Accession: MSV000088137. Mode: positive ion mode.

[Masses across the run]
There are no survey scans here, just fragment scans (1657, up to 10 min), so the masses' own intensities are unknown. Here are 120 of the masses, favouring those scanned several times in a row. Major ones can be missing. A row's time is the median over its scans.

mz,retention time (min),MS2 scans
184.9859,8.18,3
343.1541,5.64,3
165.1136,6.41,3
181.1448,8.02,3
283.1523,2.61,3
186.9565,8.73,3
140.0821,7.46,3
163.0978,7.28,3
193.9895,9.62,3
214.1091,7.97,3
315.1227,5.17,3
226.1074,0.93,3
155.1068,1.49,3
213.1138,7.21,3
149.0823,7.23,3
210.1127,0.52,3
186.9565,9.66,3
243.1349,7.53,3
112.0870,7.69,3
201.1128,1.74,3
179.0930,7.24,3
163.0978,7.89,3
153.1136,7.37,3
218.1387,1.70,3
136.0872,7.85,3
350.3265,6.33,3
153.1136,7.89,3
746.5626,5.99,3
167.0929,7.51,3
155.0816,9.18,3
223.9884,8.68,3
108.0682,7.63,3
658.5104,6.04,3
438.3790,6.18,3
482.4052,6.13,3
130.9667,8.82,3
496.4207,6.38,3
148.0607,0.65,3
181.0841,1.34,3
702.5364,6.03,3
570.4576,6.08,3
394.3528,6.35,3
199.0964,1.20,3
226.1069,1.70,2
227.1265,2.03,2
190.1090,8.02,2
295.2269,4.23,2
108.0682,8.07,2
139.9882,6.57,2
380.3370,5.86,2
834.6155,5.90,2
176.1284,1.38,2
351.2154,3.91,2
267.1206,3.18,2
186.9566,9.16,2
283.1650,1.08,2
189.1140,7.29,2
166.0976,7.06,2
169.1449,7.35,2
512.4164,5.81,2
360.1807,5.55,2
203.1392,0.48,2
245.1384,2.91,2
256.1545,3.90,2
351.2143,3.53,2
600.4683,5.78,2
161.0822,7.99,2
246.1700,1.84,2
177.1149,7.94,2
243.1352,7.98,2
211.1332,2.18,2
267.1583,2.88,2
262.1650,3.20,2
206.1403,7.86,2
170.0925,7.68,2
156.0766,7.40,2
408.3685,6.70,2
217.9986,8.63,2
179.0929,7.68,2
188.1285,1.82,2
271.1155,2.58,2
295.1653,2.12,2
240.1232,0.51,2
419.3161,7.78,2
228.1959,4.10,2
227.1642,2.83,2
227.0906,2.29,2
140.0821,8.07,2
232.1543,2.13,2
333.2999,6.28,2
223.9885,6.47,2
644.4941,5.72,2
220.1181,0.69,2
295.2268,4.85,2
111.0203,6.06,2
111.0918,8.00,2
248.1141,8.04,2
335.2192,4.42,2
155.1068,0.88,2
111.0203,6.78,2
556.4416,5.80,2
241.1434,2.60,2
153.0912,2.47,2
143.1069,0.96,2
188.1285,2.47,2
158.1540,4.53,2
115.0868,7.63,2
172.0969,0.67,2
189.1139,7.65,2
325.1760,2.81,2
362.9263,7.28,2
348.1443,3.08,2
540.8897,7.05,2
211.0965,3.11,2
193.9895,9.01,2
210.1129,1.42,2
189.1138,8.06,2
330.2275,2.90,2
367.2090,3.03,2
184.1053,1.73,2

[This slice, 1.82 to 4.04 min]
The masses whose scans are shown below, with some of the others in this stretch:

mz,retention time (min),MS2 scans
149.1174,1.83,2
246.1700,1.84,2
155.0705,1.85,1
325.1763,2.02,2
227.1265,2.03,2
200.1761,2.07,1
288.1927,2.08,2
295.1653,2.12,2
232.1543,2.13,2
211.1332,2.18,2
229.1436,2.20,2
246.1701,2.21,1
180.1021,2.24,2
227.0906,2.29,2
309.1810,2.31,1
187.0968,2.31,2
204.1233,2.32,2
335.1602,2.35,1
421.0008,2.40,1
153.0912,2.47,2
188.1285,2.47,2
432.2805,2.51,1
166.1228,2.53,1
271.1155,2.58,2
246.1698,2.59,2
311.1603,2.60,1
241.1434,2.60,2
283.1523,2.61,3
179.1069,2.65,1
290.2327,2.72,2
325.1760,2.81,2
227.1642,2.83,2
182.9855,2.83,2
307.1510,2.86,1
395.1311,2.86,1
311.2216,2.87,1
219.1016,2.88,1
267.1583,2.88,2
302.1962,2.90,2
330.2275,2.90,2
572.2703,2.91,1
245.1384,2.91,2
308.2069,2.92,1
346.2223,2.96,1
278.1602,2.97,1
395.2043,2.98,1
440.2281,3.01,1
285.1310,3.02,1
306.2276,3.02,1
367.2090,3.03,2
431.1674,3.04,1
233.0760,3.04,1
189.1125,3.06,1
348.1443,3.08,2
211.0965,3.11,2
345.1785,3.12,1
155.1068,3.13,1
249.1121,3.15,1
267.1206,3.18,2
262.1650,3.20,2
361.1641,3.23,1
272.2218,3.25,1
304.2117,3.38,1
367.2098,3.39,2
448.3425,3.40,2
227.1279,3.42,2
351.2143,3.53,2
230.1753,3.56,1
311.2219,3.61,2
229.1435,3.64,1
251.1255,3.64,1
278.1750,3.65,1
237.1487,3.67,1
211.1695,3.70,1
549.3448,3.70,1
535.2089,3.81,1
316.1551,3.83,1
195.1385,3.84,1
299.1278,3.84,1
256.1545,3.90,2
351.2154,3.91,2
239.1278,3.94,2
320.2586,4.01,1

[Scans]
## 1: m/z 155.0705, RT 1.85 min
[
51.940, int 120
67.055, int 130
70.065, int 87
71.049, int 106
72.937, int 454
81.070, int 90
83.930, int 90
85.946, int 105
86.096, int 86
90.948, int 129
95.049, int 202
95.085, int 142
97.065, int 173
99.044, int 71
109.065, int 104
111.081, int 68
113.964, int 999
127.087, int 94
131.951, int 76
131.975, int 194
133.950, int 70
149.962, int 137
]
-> C8H11O3+; most likely C8H10O3 as [M+H]+. No structure assigned. Some main peaks are unassigned, so the spectrum may be mixed.

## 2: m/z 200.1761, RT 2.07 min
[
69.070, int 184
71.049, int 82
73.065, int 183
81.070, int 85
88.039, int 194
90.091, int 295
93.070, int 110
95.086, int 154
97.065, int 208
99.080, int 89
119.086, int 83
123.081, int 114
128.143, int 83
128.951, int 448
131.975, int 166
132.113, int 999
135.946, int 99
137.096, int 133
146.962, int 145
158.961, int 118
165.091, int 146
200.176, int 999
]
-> Best ion formula, uncertain: C10H22N3O+. Confidence 0.59.
Peak assignments: 69.070: C5H9+ | 71.049: C4H7O+ | 73.065: C4H9O+ | 81.070: C6H9+ | 90.091: C4H12NO+ | 93.070: C7H9+ | 95.086: C7H11+ | 97.065: C6H9O+ | 99.080: C6H11O+ | 128.143: C8H18N+ (C2H4N2O lost) | 132.113: C5H14N3O+ (C5H8 lost) | 200.176: C10H22N3O+ precursor

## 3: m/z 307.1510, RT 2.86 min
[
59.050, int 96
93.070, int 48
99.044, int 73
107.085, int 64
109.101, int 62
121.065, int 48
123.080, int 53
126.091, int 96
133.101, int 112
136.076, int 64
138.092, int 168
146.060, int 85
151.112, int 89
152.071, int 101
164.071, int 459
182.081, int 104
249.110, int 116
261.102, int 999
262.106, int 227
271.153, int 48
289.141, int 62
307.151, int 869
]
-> Best ion formula, uncertain: C15H24NaO5+. A better scan would help confirm this.

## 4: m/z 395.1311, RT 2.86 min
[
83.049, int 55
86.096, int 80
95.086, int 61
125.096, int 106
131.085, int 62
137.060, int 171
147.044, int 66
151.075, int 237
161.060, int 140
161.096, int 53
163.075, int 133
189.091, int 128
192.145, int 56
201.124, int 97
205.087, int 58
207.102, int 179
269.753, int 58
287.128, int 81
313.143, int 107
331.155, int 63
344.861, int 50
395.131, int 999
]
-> Tentative formulas, best first: C15H27N2O6S2+, score 0.10. Small ions: 125.096 C8H13O+, 95.086 C7H11+, 86.096 C5H12N+, 83.049 C5H7O+.

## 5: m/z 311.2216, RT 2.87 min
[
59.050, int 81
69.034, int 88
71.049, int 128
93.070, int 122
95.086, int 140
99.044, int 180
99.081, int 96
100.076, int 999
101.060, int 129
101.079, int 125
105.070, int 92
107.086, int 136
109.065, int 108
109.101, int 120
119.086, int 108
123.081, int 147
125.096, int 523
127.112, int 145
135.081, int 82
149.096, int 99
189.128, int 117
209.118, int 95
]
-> Best ion formula, uncertain: C18H31O4+. Confidence 0.58.
Peak assignments: 59.050: C3H7O+ | 69.034: C4H5O+ | 71.049: C4H7O+ | 93.070: C7H9+ | 95.086: C7H11+ | 99.044: C5H7O2+ | 99.081: C6H11O+ | 101.060: C5H9O2+ | 105.070: C8H9+ | 107.086: C8H11+ | 109.065: C7H9O+ | 109.101: C8H13+ | 119.086: C9H11+ | 123.081: C8H11O+ | 125.096: C8H13O+ | 127.112: C8H15O+ | 135.081: C9H11O+ | 149.096: C10H13O+ | 209.118: C12H17O3+

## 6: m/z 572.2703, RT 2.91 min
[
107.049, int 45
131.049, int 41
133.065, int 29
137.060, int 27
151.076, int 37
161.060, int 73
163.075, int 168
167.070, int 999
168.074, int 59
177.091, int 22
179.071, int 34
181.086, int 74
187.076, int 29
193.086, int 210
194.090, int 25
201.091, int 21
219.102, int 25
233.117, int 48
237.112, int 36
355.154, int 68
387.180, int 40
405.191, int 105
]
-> [M+NH4]+ of C27H38O12; a weak lead is Ssioriside, COc1cc(CC(CO)C(COC2OCC(O)C(O)C2O)Cc2cc(OC)c(O)c(OC)c2)cc(OC)c1O or something close to it. Confidence 0.69. Likely class: Lignan glycosides.
Peak assignments: 107.049: C7H7O+ | 131.049: C9H7O+ | 161.060: C10H9O2+ | 163.075: C10H11O2+ | 167.070: C9H11O3+ | 181.086: C10H13O3+ | 193.086: C11H13O3+ | 233.117: C14H17O3+ | 405.191: C22H29O7+

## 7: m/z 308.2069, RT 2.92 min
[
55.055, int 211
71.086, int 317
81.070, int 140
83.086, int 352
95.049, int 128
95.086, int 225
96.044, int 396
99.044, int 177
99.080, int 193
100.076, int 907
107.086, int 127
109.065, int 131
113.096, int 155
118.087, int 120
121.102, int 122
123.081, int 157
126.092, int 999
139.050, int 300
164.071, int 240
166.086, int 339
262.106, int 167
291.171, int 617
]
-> Best ion formula, uncertain: C14H30NO6+. A better scan would help confirm this. Confidence 0.78.
Peak assignments: 55.055: C4H7+ | 71.086: C5H11+ | 81.070: C6H9+ | 83.086: C6H11+ | 95.049: C6H7O+ | 95.086: C7H11+ | 96.044: C5H6NO+ | 99.044: C5H7O2+ | 99.080: C6H11O+ | 100.076: C5H10NO+ | 107.086: C8H11+ | 109.065: C7H9O+ | 113.096: C7H13O+ | 118.087: C5H12NO2+ | 121.102: C9H13+ | 123.081: C8H11O+ | 126.092: C7H12NO+ | 164.071: C9H10NO2+ | 166.086: C9H12NO2+

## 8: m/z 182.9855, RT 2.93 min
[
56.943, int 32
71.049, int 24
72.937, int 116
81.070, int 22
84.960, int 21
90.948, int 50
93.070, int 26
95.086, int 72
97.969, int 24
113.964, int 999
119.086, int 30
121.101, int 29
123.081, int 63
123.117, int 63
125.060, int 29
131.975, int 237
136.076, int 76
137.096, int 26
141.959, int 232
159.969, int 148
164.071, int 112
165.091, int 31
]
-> Likely inorganic or metal-containing ion. Confidence 0.80.

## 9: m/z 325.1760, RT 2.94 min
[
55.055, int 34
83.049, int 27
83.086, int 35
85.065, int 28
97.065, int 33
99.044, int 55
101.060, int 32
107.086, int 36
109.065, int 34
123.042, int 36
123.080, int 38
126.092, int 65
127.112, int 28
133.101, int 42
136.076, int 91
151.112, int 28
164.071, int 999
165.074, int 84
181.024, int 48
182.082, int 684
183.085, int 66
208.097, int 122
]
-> Best ion formula, uncertain: C16H25N2O5+. This ion alone may not settle the call. Confidence 0.77.
Peak assignments: 99.044: C5H7O2+ | 126.092: C7H12NO+ | 133.101: C10H13+ | 136.076: C8H10NO+ | 164.071: C9H10NO2+ | 181.024: C7H5N2O4+ | 182.082: C9H12NO3+ | 208.097: C11H14NO3+

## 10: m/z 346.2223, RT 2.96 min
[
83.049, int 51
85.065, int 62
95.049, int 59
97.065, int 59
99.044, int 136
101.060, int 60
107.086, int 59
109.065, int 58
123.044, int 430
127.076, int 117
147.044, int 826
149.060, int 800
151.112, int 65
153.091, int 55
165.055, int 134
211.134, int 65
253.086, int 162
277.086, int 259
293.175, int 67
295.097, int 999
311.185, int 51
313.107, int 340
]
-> Best ion formula, uncertain: C17H32NO6+. A better scan would help confirm this. Confidence 0.86.
Peak assignments: 83.049: C5H7O+ | 85.065: C5H9O+ | 95.049: C6H7O+ | 97.065: C6H9O+ | 99.044: C5H7O2+ | 101.060: C5H9O2+ | 107.086: C8H11+ | 109.065: C7H9O+ | 123.044: C7H7O2+ | 127.076: C7H11O2+ | 147.044: C9H7O2+ | 149.060: C9H9O2+ | 151.112: C10H15O+ | 153.091: C9H13O2+ | 165.055: C9H9O3+ | 211.134: C12H19O3+ | 293.175: C17H25O4+ (2 H2O + NH3 lost) | 311.185: C17H27O5+ (H2O + NH3 lost)

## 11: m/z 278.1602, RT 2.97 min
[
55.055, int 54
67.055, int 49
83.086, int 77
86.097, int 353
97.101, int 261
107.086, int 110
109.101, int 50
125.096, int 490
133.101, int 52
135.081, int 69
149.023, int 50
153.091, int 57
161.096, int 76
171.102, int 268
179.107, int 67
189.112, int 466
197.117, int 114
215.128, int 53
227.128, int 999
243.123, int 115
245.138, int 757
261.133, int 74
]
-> Best ion formula, uncertain: C12H24NO6+. Confidence 0.70.
Peak assignments: 55.055: C4H7+ | 67.055: C5H7+ | 83.086: C6H11+ | 97.101: C7H13+ | 107.086: C8H11+ | 109.101: C8H13+ | 125.096: C8H13O+ | 133.101: C10H13+ | 135.081: C9H11O+ | 149.023: C8H5O3+ | 153.091: C9H13O2+ | 161.096: C11H13O+ | 171.102: C9H15O3+ | 179.107: C11H15O2+ | 189.112: C9H17O4+ (C3H7NO2 lost) | 197.117: C11H17O3+ | 215.128: C11H19O4+ (CH5NO2 lost) | 243.123: C12H19O5+ (H2O + NH3 lost) | 261.133: C12H21O6+ (NH3 lost)

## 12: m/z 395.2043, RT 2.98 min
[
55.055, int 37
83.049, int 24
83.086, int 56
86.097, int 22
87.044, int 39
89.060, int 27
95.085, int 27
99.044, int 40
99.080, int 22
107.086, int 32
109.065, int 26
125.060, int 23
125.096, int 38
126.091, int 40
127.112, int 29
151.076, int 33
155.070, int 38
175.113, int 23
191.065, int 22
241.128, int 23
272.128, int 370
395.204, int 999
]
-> The ion is C19H32NaO7+. This ion alone may not settle the call.

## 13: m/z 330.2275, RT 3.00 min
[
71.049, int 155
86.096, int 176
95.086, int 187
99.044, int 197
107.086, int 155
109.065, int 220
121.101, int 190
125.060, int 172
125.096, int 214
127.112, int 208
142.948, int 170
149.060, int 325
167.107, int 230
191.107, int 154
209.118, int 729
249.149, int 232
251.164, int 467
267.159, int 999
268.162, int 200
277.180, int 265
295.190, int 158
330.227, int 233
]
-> C17H32NO5+; most likely C17H28O5 as [M+NH4]+. No structure assigned. Confidence 0.81.
Peak assignments: 71.049: C4H7O+ | 95.086: C7H11+ | 99.044: C5H7O2+ | 107.086: C8H11+ | 109.065: C7H9O+ | 121.101: C9H13+ | 125.060: C7H9O2+ | 125.096: C8H13O+ | 127.112: C8H15O+ | 149.060: C9H9O2+ | 167.107: C10H15O2+ | 249.149: C15H21O3+ | 251.164: C15H23O3+ | 267.159: C15H23O4+ | 277.180: C17H25O3+ (2 H2O + NH3 lost) | 295.190: C17H27O4+ (H2O + NH3 lost) | 330.227: C17H32NO5+ precursor
Chance of each structure for C17H28O5 [M+NH4]+: Arteether, CCOC1OC2OC3(C)CCC4C(C)CCC(C1C)C24OO3 (0.22) | not listed (0.78)

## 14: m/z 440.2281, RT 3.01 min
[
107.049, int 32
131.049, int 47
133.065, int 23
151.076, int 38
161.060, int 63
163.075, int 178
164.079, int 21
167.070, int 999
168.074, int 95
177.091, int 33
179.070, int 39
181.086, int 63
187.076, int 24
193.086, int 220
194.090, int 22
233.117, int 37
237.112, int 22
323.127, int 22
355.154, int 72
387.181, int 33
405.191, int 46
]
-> [M+NH4]+ of C22H30O8; best candidate, uncertain: 5,5'-Dimethoxysecoisolariciresinol, COc1cc(CC(CO)C(CO)Cc2cc(OC)c(O)c(OC)c2)cc(OC)c1O. Confidence 0.54. Likely class: Dibenzylbutane lignans.
Peak assignments: 131.049: C9H7O+ | 161.060: C10H9O2+ | 163.075: C10H11O2+ | 167.070: C9H11O3+ | 181.086: C10H13O3+ | 193.086: C11H13O3+ | 355.154: C21H23O5+ | 405.191: C22H29O7+ (H2O + NH3 lost)
Chance of each structure for C22H30O8 [M+NH4]+: 5,5'-Dimethoxysecoisolariciresinol, COc1cc(CC(CO)C(CO)Cc2cc(OC)c(O)c(OC)c2)cc(OC)c1O (0.54) | not listed (0.46)

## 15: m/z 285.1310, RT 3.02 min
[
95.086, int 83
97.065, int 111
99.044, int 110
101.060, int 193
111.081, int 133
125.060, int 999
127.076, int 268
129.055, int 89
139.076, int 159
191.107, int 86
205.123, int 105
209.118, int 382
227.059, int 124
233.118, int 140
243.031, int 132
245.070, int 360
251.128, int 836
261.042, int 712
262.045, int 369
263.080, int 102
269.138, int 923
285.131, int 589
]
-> Best ion formula, uncertain: C12H22NaO6+. This ion alone may not settle the call.

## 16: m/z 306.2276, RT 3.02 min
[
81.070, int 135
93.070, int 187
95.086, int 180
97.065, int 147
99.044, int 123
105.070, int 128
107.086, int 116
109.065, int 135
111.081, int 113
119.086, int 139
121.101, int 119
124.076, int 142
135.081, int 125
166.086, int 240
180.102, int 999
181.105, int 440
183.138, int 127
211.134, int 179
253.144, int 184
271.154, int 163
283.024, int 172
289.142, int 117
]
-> Best ion formula, uncertain: C15H32NO5+. This ion alone may not settle the call. Confidence 0.84.
Peak assignments: 81.070: C6H9+ | 93.070: C7H9+ | 95.086: C7H11+ | 97.065: C6H9O+ | 99.044: C5H7O2+ | 105.070: C8H9+ | 107.086: C8H11+ | 109.065: C7H9O+ | 111.081: C7H11O+ | 119.086: C9H11+ | 121.101: C9H13+ | 124.076: C7H10NO+ | 135.081: C9H11O+ | 166.086: C9H12NO2+ | 211.134: C12H19O3+

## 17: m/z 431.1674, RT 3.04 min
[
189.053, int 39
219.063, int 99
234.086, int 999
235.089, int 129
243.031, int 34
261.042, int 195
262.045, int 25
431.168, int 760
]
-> [M+Na]+ of C21H28O8; best candidate, uncertain: COc1cc(C(O)C(CO)Oc2c(OC)cc(CCCO)cc2OC)ccc1O. Confidence 0.66.
Peak assignments: 219.063: C10H12NaO4+ | 234.086: C11H15NaO4+• | 431.168: C21H28NaO8+ precursor
Chance of each structure for C21H28O8 [M+Na]+: COc1cc(C(O)C(CO)Oc2c(OC)cc(CCCO)cc2OC)ccc1O (0.66) | COc1cc(C(O)CCO)cc(Oc2c(OC)cc(CCCO)cc2OC)c1O (0.03) | not listed (0.31)

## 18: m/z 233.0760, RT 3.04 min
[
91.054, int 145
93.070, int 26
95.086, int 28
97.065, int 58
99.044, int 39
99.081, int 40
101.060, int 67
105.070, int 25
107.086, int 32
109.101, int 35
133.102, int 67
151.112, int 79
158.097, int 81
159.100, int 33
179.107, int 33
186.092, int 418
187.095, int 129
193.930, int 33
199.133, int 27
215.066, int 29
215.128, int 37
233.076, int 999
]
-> Small ions: 158.097 C11H12N+, 133.102 C10H13+, 107.086 C8H11+, 105.070 C8H9+, 101.060 C5H9O2+, 99.044 C5H7O2+, 93.070 C7H9+, 91.054 C7H7+.

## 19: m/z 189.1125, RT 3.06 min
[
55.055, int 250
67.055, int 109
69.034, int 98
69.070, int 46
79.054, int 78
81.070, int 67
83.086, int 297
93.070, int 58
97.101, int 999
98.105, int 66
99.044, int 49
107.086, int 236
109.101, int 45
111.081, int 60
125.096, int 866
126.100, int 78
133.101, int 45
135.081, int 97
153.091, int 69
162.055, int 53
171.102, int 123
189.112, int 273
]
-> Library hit: Azelaic acid; C9H16O4; [M+H]+; O=C(O)CCCCCCCC(=O)O. Shorthand FA 9:1;O2. Belongs to Lipids and lipid-like molecules > Fatty Acyls.
Peak assignments: 55.055: C4H7+ | 67.055: C5H7+ | 69.034: C4H5O+ | 69.070: C5H9+ | 79.054: C6H7+ | 81.070: C6H9+ | 83.086: C6H11+ | 93.070: C7H9+ | 97.101: C7H13+ (C2H4O4 lost) | 107.086: C8H11+ | 109.101: C8H13+ (CH4O4 lost) | 111.081: C7H11O+ (C2H6O3 lost) | 125.096: C8H13O+ (CH2O2 + H2O lost) | 135.081: C9H11O+ (3 H2O lost) | 153.091: C9H13O2+ (2 H2O lost) | 171.102: C9H15O3+ (H2O lost) | 189.112: C9H17O4+ precursor

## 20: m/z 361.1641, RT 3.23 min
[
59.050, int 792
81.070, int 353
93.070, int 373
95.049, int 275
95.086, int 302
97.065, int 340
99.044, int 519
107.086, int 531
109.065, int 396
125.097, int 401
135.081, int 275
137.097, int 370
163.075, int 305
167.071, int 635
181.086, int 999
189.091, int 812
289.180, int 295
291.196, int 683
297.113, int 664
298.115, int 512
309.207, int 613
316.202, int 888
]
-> Best ion formula, uncertain: C20H25O6+. Confidence 0.78.
Peak assignments: 59.050: C3H7O+ | 81.070: C6H9+ | 93.070: C7H9+ | 95.049: C6H7O+ | 95.086: C7H11+ | 97.065: C6H9O+ | 99.044: C5H7O2+ | 107.086: C8H11+ | 109.065: C7H9O+ | 125.097: C8H13O+ | 135.081: C9H11O+ | 137.097: C9H13O+ | 163.075: C10H11O2+ | 167.071: C9H11O3+ | 181.086: C10H13O3+ | 189.091: C12H13O2+ | 289.180: C18H25O3+ (C2O3 lost) | 297.113: C18H17O4+

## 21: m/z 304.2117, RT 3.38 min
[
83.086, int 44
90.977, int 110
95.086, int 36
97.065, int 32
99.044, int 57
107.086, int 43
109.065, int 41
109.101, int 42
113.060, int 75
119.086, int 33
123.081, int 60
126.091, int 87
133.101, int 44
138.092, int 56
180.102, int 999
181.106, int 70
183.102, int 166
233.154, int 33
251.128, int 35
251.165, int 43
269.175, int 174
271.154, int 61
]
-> Best ion formula, uncertain: C15H30NO5+. This ion alone may not settle the call. Some main peaks are unassigned, so the spectrum may be mixed.

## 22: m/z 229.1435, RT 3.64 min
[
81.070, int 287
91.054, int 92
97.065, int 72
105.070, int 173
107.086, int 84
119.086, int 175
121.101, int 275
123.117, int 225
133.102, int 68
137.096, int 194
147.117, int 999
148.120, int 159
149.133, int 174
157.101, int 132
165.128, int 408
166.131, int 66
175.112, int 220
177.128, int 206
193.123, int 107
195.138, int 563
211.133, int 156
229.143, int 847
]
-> Tentatively the lipid FA 12:2;O2 (C12H20O4, [M+H]+). Confidence 0.66.
Peak assignments: 81.070: C6H9+ | 91.054: C7H7+ | 97.065: C6H9O+ | 105.070: C8H9+ | 107.086: C8H11+ | 119.086: C9H11+ | 121.101: C9H13+ | 123.117: C9H15+ | 133.102: C10H13+ | 137.096: C9H13O+ (C3H8O3 lost) | 147.117: C11H15+ | 149.133: C11H17+ (CH4O4 lost) | 157.101: C12H13+ | 165.128: C11H17O+ (CH2O2 + H2O lost) | 175.112: C12H15O+ (3 H2O lost) | 193.123: C12H17O2+ (2 H2O lost) | 211.133: C12H19O3+ (H2O lost) | 229.143: C12H21O4+ precursor

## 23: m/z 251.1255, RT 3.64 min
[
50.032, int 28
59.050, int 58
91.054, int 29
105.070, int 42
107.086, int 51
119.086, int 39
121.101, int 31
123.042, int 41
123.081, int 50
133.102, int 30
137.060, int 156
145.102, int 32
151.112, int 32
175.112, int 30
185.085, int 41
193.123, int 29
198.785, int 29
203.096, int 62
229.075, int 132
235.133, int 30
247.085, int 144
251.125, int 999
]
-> Appears at about the same time as scan 22, and the two masses fit one molecule, C12H20O4, as [M+H]+ there and [M+Na]+ here. So this ion is probably C12H20NaO4+.
Peak assignments: 59.050: C3H7O+ | 91.054: C7H7+ | 105.070: C8H9+ | 107.086: C8H11+ | 119.086: C9H11+ | 121.101: C9H13+ | 123.042: C5H8NaO2+ | 123.081: C8H11O+ | 133.102: C10H13+ | 137.060: C8H9O2+ | 145.102: C11H13+ | 151.112: C10H15O+ | 175.112: C12H15O+ | 193.123: C12H17O2+ | 251.125: C12H20NaO4+ precursor

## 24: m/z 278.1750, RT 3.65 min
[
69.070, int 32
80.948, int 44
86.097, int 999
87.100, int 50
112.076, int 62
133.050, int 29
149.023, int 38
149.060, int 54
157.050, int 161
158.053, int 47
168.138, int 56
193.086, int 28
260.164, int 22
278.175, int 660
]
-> The ion is C16H24NO3+. Confidence 1.00. Likely class: Piperidines.
Peak assignments: 86.097: C5H12N+ | 112.076: C6H10NO+ | 149.060: C9H9O2+ | 168.138: C10H18NO+ | 278.175: C16H24NO3+ precursor

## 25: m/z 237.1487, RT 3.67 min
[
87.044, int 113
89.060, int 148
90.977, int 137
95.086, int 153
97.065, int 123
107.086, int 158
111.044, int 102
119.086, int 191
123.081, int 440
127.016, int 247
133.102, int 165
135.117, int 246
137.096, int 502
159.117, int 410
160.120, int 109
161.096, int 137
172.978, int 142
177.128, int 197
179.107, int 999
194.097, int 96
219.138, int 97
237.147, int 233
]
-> The ion is C14H21O3+. Confidence 1.00.
Peak assignments: 87.044: C4H7O2+ | 95.086: C7H11+ | 97.065: C6H9O+ | 107.086: C8H11+ | 111.044: C6H7O2+ | 119.086: C9H11+ | 123.081: C8H11O+ | 133.102: C10H13+ | 135.117: C10H15+ | 137.096: C9H13O+ | 159.117: C12H15+ (C2H6O3 lost) | 161.096: C11H13O+ (C3H8O2 lost) | 177.128: C12H17O+ (C2H4O2 lost) | 179.107: C11H15O2+ (C3H6O lost) | 219.138: C14H19O2+ (H2O lost) | 237.147: C14H21O3+ precursor

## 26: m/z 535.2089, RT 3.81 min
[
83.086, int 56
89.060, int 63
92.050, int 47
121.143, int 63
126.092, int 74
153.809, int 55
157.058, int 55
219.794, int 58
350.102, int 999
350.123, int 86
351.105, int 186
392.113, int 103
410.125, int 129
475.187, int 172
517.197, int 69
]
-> Neutral losses: C2H4O2 to 475.187. Small ions: 126.092 C7H12NO+, 89.060 C4H9O2+, 83.086 C6H11+.

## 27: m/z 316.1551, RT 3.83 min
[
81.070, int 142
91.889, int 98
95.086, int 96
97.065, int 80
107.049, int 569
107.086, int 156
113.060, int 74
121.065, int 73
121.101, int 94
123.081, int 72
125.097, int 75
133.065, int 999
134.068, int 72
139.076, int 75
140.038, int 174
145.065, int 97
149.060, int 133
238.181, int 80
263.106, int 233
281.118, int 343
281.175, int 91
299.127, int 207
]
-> Tentative: Enterolactone (C18H18O4, [M+NH4]+), O=C1OCC(Cc2cccc(O)c2)C1Cc1cccc(O)c1, or a close isomer. Class: Lignans, neolignans and related compounds > Furanoid lignans.
Peak assignments: 107.049: C7H7O+ | 121.065: C8H9O+ | 133.065: C9H9O+ | 145.065: C10H9O+ | 149.060: C9H9O2+ | 263.106: C18H15O2+ (2 H2O + NH3 lost) | 281.118: C18H17O3+ (H2O + NH3 lost) | 299.127: C18H19O4+ (NH3 lost)

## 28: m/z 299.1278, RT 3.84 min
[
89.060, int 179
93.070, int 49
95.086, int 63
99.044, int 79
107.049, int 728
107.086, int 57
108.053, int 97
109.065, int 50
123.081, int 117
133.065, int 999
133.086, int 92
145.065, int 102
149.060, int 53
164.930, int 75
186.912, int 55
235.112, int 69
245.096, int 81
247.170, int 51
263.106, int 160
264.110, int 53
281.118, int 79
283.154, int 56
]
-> Appears at about the same time as scan 27, and together they fit one molecule, C18H18O4, as [M+NH4]+ there and [M+H]+ here. Level 3: C18H18O4 | [M+H]+ | Enterolactone or isomer | O=C1OCC(Cc2cccc(O)c2)C1Cc1cccc(O)c1. Class: Lignans, neolignans and related compounds / Furanoid lignans.
Peak assignments: 107.049: C7H7O+ | 109.065: C7H9O+ | 133.065: C9H9O+ | 145.065: C10H9O+ | 149.060: C9H9O2+ | 235.112: C17H15O+ (CH2O2 + H2O lost) | 245.096: C18H13O+ (3 H2O lost) | 263.106: C18H15O2+ (2 H2O lost) | 281.118: C18H17O3+ (H2O lost)

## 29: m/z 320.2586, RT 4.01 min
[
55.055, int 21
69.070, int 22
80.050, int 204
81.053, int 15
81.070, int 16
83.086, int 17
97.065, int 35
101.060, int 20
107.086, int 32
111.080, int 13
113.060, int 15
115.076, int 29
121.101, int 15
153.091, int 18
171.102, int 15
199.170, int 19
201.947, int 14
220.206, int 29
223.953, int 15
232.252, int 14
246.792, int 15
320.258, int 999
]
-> The ion is C20H34NO2+. Confidence 0.99.
Peak assignments: 55.055: C4H7+ | 69.070: C5H9+ | 80.050: C5H6N+ | 81.070: C6H9+ | 83.086: C6H11+ | 97.065: C6H9O+ | 101.060: C5H9O2+ | 107.086: C8H11+ | 111.080: C7H11O+ | 113.060: C6H9O2+ | 115.076: C6H11O2+ | 121.101: C9H13+ | 153.091: C9H13O2+ | 199.170: C12H23O2+ | 220.206: C15H26N+ | 320.258: C20H34NO2+ precursor
Chance of each structure for C20H34NO2 [M]+: 15-pyridin-1-ium-1-ylpentadecanoic acid, O=C(O)CCCCCCCCCCCCCC[n+]1ccccc1 (0.29) | not listed (0.71)

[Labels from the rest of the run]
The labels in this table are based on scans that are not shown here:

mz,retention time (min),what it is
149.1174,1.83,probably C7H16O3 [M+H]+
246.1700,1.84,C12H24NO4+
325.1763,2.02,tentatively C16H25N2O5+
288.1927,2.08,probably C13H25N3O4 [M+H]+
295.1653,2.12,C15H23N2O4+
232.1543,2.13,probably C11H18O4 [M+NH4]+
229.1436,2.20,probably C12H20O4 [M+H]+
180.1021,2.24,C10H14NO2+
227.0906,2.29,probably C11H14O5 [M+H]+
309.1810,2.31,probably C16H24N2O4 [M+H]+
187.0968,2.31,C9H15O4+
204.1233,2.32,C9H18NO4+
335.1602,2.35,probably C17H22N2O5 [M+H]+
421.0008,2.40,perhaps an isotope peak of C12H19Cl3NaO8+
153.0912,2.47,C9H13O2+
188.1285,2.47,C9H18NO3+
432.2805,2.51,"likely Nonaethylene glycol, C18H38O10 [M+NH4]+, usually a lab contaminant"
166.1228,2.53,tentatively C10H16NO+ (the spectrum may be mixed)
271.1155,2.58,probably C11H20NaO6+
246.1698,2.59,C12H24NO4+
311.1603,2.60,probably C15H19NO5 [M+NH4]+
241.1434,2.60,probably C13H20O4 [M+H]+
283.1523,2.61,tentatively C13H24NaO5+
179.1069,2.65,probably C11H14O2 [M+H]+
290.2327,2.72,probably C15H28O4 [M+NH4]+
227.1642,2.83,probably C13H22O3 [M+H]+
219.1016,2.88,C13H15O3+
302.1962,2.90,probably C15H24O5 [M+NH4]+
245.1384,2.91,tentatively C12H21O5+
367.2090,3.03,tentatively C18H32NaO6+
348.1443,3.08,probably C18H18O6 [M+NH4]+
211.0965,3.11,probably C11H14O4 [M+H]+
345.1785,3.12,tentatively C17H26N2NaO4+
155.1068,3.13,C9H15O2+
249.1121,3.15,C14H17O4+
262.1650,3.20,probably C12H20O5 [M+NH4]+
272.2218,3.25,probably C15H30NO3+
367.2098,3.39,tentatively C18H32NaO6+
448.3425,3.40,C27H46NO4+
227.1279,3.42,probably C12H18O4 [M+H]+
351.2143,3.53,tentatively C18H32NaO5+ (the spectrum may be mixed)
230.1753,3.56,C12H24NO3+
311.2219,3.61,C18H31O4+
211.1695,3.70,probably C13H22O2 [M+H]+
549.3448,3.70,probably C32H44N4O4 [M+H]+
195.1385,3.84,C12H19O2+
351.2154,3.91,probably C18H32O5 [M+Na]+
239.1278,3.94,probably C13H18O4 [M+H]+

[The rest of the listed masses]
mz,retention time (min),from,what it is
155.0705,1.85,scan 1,probably C8H10O3 [M+H]+ (the spectrum may be mixed)
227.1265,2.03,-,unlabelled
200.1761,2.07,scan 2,tentatively C10H22N3O+
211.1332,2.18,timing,probably [M+H-H2O]+ of the molecule that gives 229.1436 (C12H20O4)
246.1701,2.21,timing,probably [M+NH4]+ of the molecule that gives 229.1436 (C12H20O4)
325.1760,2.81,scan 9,tentatively C16H25N2O5+
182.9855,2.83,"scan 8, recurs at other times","probably an inorganic or metal-containing ion (perhaps background, or a peak's tail)"
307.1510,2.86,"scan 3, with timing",probably [M+Na]+ of the molecule that gives 302.1962 (C15H24O5)
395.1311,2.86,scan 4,unlabelled
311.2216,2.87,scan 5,tentatively C18H31O4+
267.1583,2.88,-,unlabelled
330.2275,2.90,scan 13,probably C17H28O5 [M+NH4]+
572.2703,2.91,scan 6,"tentatively Ssioriside or an isomer, C27H38O12 [M+NH4]+"
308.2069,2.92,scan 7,tentatively C14H30NO6+
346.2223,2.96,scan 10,tentatively C17H32NO6+
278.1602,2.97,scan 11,tentatively C12H24NO6+
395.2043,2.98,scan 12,probably C19H32NaO7+
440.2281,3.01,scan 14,"tentatively 5,5'-Dimethoxysecoisolariciresinol, C22H30O8 [M+NH4]+"
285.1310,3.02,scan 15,tentatively C12H22NaO6+
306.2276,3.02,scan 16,tentatively C15H32NO5+
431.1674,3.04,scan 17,"tentatively COc1cc(C(O)C(CO)Oc2c(OC)cc(CCCO)cc2OC)ccc1O, C21H28O8 [M+Na]+"
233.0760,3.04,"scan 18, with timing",probably [M+2Na-H]+ of the molecule that gives 189.1125 (putatively Azelaic acid)
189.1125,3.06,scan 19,"putatively Azelaic acid, C9H16O4 [M+H]+"
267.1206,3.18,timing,probably [M+Na]+ of the molecule that gives 262.1650 (C12H20O5)
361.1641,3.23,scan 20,tentatively C20H25O6+
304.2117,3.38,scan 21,tentatively C15H30NO5+ (the spectrum may be mixed)
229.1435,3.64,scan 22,"tentatively FA 12:2;O2, C12H20O4 [M+H]+"
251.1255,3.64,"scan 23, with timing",probably [M+Na]+ of the molecule that gives 229.1435 (tentatively FA 12:2;O2)
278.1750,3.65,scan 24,C16H24NO3+
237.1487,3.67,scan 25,C14H21O3+
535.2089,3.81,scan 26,unlabelled
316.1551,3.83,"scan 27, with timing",probably [M+NH4]+ of the molecule that gives 299.1278 (tentatively Enterolactone or an isomer)
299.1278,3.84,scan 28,"tentatively Enterolactone or an isomer, C18H18O4 [M+H]+"
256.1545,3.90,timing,probably [M+NH4]+ of the molecule that gives 239.1278 (C13H18O4)
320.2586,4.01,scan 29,C20H34NO2+

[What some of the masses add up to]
- At 2.20 min, 3 masses probably come from one molecule, C12H20O4: 229.1436 [M+H]+, 246.1701 [M+NH4]+ and 211.1332 [M+H-H2O]+.
- At 2.90 min, 2 masses probably come from one molecule, C15H24O5: 302.1962 [M+NH4]+ and 307.1510 [M+Na]+.
- At 3.06 min, 2 masses probably come from one molecule, putatively Azelaic acid (C9H16O4): 189.1125 [M+H]+ and 233.0760 [M+2Na-H]+.
- At 3.20 min, 2 masses probably come from one molecule, C12H20O5: 262.1650 [M+NH4]+ and 267.1206 [M+Na]+.
- At 3.64 min, 2 masses probably come from one molecule, tentatively FA 12:2;O2 (C12H20O4): 229.1435 [M+H]+ and 251.1255 [M+Na]+.
- At 3.84 min, 2 masses probably come from one molecule, tentatively Enterolactone or an isomer (C18H18O4): 299.1278 [M+H]+ and 316.1551 [M+NH4]+.
- At 3.94 min, 2 masses probably come from one molecule, C13H18O4: 239.1278 [M+H]+ and 256.1545 [M+NH4]+.